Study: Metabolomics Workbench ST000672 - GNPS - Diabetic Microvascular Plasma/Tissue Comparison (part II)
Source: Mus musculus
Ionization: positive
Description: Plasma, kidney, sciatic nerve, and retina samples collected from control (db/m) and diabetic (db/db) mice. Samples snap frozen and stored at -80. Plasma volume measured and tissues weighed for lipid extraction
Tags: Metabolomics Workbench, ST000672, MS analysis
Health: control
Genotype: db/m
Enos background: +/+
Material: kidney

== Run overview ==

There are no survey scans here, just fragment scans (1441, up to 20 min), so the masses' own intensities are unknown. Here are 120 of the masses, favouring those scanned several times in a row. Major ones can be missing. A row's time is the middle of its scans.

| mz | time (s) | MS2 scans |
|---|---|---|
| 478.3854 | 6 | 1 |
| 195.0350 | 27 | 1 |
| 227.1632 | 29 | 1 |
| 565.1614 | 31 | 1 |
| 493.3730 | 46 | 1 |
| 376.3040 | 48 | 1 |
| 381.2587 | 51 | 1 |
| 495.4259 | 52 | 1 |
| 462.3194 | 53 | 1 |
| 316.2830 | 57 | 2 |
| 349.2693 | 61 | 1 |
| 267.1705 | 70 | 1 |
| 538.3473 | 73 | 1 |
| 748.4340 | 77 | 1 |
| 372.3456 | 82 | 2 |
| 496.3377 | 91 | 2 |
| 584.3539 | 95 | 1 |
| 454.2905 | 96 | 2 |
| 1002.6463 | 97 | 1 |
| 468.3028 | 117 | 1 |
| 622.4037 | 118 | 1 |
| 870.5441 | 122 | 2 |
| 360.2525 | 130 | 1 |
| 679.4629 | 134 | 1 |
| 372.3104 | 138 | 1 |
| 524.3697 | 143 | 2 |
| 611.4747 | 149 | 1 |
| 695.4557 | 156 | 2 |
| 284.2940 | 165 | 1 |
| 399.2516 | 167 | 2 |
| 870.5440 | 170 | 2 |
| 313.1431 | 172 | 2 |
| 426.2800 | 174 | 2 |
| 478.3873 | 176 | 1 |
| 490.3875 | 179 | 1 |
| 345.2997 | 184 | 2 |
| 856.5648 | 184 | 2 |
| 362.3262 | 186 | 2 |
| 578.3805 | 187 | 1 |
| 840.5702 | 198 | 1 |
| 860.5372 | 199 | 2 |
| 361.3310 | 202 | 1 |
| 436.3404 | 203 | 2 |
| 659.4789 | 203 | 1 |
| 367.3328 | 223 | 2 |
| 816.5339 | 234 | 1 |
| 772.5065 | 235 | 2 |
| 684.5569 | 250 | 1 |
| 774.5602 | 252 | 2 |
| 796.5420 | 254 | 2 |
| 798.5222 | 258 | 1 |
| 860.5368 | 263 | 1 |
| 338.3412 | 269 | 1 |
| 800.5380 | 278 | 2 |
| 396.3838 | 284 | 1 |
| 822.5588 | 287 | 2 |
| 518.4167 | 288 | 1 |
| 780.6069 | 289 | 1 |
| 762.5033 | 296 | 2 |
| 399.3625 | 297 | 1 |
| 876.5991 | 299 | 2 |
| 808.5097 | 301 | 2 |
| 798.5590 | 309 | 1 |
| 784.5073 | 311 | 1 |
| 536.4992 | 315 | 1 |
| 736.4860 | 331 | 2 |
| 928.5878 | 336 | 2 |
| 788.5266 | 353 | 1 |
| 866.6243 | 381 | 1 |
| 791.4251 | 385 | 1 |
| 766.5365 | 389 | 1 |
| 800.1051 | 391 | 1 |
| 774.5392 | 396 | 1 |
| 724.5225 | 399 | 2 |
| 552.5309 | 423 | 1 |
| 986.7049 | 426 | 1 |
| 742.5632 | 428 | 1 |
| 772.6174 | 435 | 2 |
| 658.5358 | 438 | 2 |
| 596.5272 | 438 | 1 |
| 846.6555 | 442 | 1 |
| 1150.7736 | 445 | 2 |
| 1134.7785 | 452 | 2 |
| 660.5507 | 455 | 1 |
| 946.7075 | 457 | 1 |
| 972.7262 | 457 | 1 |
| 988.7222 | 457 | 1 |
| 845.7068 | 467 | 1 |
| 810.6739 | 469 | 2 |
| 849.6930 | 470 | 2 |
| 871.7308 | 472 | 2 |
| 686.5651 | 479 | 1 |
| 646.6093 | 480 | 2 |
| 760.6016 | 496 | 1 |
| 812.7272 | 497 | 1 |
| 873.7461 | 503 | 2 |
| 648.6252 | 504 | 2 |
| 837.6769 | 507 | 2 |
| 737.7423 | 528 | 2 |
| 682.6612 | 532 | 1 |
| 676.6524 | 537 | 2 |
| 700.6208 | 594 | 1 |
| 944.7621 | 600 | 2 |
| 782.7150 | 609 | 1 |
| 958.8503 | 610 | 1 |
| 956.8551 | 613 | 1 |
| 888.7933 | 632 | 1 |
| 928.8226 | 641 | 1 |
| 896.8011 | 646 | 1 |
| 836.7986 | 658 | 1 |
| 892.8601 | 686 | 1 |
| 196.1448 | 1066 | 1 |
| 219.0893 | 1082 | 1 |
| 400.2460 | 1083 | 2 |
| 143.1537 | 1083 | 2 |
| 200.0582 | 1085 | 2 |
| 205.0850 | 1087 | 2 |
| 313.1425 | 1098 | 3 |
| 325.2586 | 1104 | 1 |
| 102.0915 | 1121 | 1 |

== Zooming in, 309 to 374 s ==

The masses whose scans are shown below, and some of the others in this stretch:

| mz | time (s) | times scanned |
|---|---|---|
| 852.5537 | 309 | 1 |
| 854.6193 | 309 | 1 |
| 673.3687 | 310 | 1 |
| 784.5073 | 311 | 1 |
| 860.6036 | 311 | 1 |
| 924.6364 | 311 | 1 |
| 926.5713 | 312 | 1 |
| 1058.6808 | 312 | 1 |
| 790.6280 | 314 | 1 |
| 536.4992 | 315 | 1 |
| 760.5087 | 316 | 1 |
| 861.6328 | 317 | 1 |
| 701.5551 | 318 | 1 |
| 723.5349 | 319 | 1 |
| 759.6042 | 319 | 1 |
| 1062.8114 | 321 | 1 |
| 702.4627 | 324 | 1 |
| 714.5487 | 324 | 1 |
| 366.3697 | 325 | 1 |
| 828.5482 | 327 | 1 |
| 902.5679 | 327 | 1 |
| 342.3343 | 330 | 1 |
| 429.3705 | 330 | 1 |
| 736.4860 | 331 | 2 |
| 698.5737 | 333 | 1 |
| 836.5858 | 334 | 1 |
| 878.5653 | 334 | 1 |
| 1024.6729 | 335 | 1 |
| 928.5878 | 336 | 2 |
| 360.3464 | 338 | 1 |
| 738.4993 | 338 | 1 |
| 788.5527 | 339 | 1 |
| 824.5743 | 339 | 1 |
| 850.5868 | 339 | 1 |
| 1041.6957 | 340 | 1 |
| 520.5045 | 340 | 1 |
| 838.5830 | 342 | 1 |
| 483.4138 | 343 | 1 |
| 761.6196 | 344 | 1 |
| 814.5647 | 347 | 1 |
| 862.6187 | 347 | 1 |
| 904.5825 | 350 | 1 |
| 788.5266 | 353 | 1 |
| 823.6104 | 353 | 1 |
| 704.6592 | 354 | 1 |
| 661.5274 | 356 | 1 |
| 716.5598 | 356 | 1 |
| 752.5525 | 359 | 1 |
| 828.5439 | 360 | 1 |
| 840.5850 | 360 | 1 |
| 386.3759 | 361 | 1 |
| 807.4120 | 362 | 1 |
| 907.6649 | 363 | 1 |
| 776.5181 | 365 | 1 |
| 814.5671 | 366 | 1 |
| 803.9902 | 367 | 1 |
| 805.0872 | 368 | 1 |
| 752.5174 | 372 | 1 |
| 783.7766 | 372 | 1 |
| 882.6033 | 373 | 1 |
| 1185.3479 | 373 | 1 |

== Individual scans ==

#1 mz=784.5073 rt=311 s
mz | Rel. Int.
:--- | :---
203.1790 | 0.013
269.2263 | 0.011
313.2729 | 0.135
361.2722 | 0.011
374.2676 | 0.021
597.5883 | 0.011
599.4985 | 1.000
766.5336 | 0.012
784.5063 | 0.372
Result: [M+H]+ of PS 36:4, C42H74NO10P (rule-based lipid annotation). Sum composition; the individual chains are not resolved.
Peak formulas, by exact mass: 784.5063: precursor; 313.2729: C19H37O3+

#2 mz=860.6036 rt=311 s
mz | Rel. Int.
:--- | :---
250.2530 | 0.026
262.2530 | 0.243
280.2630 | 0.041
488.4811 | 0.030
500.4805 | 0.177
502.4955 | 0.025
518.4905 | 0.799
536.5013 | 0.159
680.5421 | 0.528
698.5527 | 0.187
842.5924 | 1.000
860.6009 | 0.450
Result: A weak lead: Hex2Cer 34:2;O2, C46H85NO13, [M+H]+.
Peak formulas, by exact mass: 860.6009: precursor; 842.5924: C46H84NO12+ (loss of H2O); 698.5527: C40H76NO8+; 680.5421: C40H74NO7+; 536.5013: C34H66NO3+; 518.4905: C34H64NO2+; 500.4805: C34H62NO+; 280.2630: C18H34NO+; 262.2530: C18H32N+

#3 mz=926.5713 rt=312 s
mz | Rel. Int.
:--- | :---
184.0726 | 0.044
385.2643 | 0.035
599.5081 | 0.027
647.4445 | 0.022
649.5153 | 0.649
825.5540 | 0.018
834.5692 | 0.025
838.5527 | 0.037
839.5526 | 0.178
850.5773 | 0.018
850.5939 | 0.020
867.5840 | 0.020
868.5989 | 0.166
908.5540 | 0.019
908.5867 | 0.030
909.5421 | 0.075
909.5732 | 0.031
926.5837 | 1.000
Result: phosphatidylinositol; PI 40:7; C49H81O13P; [M+NH4]+.
Peak formulas, by exact mass: 926.5837: precursor; 909.5421: C49H82O13P+ (loss of NH3)

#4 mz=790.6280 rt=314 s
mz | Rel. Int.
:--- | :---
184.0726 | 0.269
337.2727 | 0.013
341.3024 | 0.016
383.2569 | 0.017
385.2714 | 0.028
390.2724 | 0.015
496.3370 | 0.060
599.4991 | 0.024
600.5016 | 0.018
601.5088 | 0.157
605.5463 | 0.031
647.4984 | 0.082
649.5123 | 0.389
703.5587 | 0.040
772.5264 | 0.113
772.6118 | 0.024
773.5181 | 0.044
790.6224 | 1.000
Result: Fragments are those of a phosphatidylcholine. Mass fits PC 36:0, C44H88NO8P, as [M+H]+. Sum composition; the individual chains are not resolved.
Peak formulas, by exact mass: 790.6224: precursor; 703.5587: C40H80O7P+ (loss of C4H9NO); 649.5123: C36H74O7P+; 647.4984: C36H72O7P+; 605.5463: C39H73O4+; 496.3370: C24H51NO7P+; 341.3024: C21H41O3+

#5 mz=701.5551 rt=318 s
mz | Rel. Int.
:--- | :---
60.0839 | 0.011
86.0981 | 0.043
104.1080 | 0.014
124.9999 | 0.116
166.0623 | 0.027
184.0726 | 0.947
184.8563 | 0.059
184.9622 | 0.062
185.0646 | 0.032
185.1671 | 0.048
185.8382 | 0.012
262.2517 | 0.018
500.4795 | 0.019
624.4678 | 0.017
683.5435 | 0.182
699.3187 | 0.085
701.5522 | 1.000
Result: Fragments are those of a sphingomyelin. Mass fits SM 34:2;O2, C39H77N2O6P, as [M+H]+. Sum composition; the individual chains are not resolved.
Peak formulas, by exact mass: 701.5522: precursor; 683.5435: C39H76N2O5P+ (loss of H2O); 124.9999: C2H6O4P+

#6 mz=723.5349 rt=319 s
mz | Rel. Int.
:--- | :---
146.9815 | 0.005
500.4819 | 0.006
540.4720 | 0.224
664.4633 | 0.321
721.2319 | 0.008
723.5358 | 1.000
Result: Comes out with scan 5, and together they fit one molecule, C39H77N2O6P, as [M+H]+ there and [M+Na]+ here. A weak lead: SM 34:2;O2, C39H77N2O6P, [M+Na]+.
Peak formulas, by exact mass: 723.5358: precursor; 664.4633: C36H68NNaO6P+ (loss of C3H9N)

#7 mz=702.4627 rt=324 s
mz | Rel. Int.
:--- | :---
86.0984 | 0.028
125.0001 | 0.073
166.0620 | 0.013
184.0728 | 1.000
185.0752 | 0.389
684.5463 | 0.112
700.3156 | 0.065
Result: Likely the lipid PS O-31:3 (C37H68NO9P, [M+H]+).
Peak formulas, by exact mass: 125.0001: C2H6O4P+

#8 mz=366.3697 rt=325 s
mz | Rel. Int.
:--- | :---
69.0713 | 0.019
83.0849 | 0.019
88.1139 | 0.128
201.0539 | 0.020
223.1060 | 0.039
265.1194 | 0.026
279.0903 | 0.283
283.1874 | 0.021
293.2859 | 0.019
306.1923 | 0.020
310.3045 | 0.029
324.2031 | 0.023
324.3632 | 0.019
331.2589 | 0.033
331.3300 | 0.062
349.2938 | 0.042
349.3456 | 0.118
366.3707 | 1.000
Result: Precursor loses NH3 to 349.3456. Small ions: 83.0849 C6H11+, 69.0713 C5H9+.

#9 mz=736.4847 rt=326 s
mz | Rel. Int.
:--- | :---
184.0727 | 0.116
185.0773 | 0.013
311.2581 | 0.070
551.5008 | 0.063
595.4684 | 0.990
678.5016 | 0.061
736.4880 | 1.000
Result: Ion formula C41H71NO8P+; adduct and structure open.

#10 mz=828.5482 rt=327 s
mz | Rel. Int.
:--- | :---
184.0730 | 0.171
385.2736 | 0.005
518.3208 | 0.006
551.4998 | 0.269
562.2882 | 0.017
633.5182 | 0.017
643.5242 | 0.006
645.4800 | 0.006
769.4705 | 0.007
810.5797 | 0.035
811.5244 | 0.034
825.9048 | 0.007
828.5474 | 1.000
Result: Ion C48H79NO8P+, likely [M+H]+ of C48H78NO8P; structure open. Likely class: Glycerophospholipids. A better scan would help confirm this.
Peak formulas, by exact mass: 828.5474: precursor; 811.5244: C48H76O8P+ (loss of NH3); 562.2882: C30H45NO7P+; 551.4998: C35H67O4+

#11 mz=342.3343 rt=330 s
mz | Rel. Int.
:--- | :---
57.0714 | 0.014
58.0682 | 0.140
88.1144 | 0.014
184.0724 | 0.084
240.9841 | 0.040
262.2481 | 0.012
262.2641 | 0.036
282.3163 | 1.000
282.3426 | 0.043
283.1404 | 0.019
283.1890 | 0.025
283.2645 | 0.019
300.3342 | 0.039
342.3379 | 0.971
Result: Precursor loses C2H4O2 to 282.3163. Ranked ion formulas (unconfirmed): C21H44NO2+, score 0.49.

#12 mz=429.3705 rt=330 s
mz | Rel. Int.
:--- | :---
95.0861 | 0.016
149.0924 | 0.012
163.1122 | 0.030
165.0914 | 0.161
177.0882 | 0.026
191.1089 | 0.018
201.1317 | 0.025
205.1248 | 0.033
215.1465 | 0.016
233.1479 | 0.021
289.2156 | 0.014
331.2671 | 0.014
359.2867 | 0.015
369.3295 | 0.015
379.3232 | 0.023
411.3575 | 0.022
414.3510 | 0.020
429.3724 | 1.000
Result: Ion formula probably C29H49O2+. A better scan would help confirm this.
Peak formulas, by exact mass: 429.3724: precursor; 289.2156: C19H29O2+; 165.0914: C10H13O2+; 163.1122: C11H15O+; 95.0861: C7H11+
Ranked candidates for C29H48O2 [M+H]+: Cc1c(C)c2c(c(C)c1O)C=CC(C)(CCCC(C)CCCC(C)CCCC(C)C)O2: 0.22; C=C(C)C(CCC(C)CCCC(C)C)CCC1(C)CCc2c(C)c(O)c(C)c(C)c2O1: 0.03; not listed: 0.75

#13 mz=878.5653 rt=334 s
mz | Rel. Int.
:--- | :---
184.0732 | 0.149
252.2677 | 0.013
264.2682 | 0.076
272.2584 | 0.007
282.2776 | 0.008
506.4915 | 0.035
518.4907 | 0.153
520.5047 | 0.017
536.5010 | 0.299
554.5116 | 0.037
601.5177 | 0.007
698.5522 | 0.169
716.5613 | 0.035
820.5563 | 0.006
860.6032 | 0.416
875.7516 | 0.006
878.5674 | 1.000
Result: Ion formula C52H81NO8P+; adduct and structure open. Likely class: Glycerophospholipids. A better scan would help confirm this.
Peak formulas, by exact mass: 878.5674: precursor; 554.5116: C34H68NO4+; 536.5010: C34H66NO3+; 520.5047: C34H66NO2+; 518.4907: C34H64NO2+; 506.4915: C33H64NO2+; 264.2682: C18H34N+

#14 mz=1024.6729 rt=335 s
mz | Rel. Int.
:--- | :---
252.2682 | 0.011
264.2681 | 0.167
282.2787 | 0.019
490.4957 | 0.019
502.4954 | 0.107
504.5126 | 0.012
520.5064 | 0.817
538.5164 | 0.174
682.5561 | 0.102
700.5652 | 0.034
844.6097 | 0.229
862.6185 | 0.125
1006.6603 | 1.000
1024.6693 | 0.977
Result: Ion C52H98NO18+, likely [M+H]+ of C52H97NO18; structure open. Likely class: Sphingolipids.
Peak formulas, by exact mass: 1024.6693: precursor; 1006.6603: C52H96NO17+ (loss of H2O); 862.6185: C46H88NO13+; 844.6097: C46H86NO12+; 682.5561: C40H76NO7+; 502.4954: C34H64NO+; 264.2681: C18H34N+
Ranked candidates for C52H97NO18 [M+H]+: CCCCCCCCCCCCCC=CC(O)C(COC1OC(CO)C(OC2OC(CO)C(OC3OC(CO)C(O)C(O)C3O)C(O)C2O)C(O)C1O)NC(=O)CCCCCCCCCCCCCCC: 0.27; iGb3Cer d18:1/16:0, CCCCCCCCCCCCCC=CC(O)C(COC1OC(CO)C(OC2OC(CO)C(O)C(OC3OC(CO)C(O)C(O)C3O)C2O)C(O)C1O)NC(=O)CCCCCCCCCCCCCCC: 0.07; CCCCCCCCCCCCCC=CC(O)C(COC1OC(COC2OC(COC3OC(CO)C(O)C(O)C3O)C(O)C(O)C2O)C(O)C(O)C1O)NC(=O)CCCCCCCCCCCCCCC: 0.04; not listed: 0.62

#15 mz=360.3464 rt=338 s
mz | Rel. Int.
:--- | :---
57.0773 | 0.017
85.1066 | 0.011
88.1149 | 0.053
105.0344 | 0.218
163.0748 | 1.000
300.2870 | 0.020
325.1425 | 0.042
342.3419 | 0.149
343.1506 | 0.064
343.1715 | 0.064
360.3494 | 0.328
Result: Ranked ion formulas (unconfirmed): C21H46NO3+, score 0.39.

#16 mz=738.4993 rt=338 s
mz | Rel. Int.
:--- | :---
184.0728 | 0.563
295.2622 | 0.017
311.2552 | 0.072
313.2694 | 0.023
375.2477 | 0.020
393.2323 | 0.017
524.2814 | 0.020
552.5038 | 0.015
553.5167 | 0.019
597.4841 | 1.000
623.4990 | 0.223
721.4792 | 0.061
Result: Ion formula C41H73NO8P+; adduct and structure open.

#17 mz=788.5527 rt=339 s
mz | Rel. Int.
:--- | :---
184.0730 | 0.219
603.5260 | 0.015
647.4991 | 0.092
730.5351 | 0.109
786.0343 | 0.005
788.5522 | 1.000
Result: Level 3: PC O-38:8 | C46H78NO7P | [M+H]+. Sum composition; the individual chains are not resolved.

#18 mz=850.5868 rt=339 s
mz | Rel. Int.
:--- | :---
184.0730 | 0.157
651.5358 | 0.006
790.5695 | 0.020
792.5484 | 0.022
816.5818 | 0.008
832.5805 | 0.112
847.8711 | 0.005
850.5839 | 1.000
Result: Precursor loses H2O to 832.5805, C2H4O2 to 790.5695.

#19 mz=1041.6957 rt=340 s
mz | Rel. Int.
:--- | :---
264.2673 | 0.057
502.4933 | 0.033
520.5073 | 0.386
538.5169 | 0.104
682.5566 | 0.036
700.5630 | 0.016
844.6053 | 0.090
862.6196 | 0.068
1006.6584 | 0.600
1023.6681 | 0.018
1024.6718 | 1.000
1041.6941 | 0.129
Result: Ion C52H101N2O18+, likely [M+NH4]+ of C52H97NO18; structure open. Likely class: Sphingolipids.
Peak formulas, by exact mass: 1041.6941: precursor; 1024.6718: C52H98NO18+ (loss of NH3); 1006.6584: C52H96NO17+ (loss of H2O + NH3); 862.6196: C46H88NO13+; 264.2673: C18H34N+

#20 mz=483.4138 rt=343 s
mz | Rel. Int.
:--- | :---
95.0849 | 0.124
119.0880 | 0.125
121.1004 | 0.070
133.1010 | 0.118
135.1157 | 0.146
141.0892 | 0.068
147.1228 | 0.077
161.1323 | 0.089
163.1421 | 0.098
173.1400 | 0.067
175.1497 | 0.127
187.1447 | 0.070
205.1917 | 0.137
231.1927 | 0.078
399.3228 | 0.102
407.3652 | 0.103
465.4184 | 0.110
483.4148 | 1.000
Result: Small ions: 161.1323 C12H17+, 147.1228 C5H15N4O+, 133.1010 C10H13+.

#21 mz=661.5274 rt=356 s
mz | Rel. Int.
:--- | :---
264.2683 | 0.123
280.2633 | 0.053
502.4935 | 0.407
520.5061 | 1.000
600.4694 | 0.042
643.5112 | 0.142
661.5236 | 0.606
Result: Likely the lipid PE-Cer 34:1;O2 (C36H73N2O6P, [M+H]+).
Peak formulas, by exact mass: 661.5236: precursor; 643.5112: C36H72N2O5P+ (loss of H2O); 600.4694: C34H67NO5P+ (loss of C2H7NO); 520.5061: C34H66NO2+; 502.4935: C34H64NO+; 280.2633: C18H34NO+; 264.2683: C18H34N+

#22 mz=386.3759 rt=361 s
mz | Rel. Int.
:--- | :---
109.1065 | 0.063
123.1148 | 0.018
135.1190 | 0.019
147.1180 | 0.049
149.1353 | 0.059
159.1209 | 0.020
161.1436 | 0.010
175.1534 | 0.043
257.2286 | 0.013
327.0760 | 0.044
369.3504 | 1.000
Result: Ion formula probably C27H48N+. This ion alone may not settle the call.
Peak formulas, by exact mass: 369.3504: C27H45+ (loss of NH3); 147.1180: C11H15+

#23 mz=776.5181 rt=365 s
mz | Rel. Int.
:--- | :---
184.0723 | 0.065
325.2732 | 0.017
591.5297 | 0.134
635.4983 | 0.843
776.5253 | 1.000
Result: Ion formula C44H75NO8P+; adduct and structure open.

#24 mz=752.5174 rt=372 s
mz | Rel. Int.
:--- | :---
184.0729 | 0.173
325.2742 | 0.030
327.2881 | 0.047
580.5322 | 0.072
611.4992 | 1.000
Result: Ion formula C42H75NO8P+; adduct and structure open.

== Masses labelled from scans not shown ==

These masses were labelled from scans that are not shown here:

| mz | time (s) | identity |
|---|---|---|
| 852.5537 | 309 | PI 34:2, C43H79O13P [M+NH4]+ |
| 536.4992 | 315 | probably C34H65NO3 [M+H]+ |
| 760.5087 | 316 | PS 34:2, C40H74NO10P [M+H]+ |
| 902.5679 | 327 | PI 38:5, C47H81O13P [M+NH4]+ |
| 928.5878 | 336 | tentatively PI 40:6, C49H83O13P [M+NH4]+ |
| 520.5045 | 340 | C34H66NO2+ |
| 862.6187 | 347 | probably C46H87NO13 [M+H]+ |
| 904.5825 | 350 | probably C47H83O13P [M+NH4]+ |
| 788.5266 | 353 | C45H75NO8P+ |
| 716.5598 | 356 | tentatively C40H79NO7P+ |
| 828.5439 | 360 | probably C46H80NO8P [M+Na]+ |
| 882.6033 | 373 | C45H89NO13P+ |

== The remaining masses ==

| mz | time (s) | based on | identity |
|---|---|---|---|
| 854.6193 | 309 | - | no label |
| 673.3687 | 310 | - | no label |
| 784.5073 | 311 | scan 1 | PS 36:4, C42H74NO10P [M+H]+ |
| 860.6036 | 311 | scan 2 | tentatively Hex2Cer 34:2;O2, C46H85NO13 [M+H]+ |
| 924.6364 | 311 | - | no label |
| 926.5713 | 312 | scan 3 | PI 40:7, C49H81O13P [M+NH4]+ |
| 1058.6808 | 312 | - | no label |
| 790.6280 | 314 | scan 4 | PC 36:0, C44H88NO8P [M+H]+ |
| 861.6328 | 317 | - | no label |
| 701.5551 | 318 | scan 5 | SM 34:2;O2, C39H77N2O6P [M+H]+ |
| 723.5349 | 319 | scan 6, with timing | probably [M+Na]+ of the molecule that gives 701.5551 (SM 34:2;O2) |
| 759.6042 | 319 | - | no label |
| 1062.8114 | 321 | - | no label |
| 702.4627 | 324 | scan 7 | likely PS O-31:3, C37H68NO9P [M+H]+ |
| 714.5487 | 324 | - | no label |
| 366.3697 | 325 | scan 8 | no label |
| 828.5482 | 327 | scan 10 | probably C48H78NO8P [M+H]+ |
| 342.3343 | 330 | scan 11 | no label |
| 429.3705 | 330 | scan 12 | tentatively C29H49O2+ |
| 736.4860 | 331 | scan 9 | probably C41H71NO8P+ |
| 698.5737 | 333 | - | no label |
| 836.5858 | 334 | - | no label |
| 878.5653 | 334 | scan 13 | probably C52H81NO8P+ |
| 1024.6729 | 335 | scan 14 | probably C52H97NO18 [M+H]+ |
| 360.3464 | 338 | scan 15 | no label |
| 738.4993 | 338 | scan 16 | probably C41H73NO8P+ |
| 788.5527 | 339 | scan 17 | PC O-38:8, C46H78NO7P [M+H]+ |
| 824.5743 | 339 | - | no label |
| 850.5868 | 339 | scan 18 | no label |
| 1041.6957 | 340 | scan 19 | probably C52H97NO18 [M+NH4]+ |
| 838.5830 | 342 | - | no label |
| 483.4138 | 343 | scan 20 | no label |
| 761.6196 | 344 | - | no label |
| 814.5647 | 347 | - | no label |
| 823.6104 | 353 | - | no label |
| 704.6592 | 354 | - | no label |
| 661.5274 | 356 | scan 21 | likely PE-Cer 34:1;O2, C36H73N2O6P [M+H]+ |
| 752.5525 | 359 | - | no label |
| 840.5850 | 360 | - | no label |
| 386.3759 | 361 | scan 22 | tentatively C27H48N+ |
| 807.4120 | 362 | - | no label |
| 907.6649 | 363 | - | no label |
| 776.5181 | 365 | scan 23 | probably C44H75NO8P+ |
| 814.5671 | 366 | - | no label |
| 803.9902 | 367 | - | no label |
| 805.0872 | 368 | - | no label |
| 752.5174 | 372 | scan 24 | probably C42H75NO8P+ |
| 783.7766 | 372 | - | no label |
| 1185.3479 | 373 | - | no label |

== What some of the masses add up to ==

- At 318 s, 2 masses probably come from one molecule, SM 34:2;O2 (C39H77N2O6P): 701.5551 [M+H]+ and 723.5349 [M+Na]+.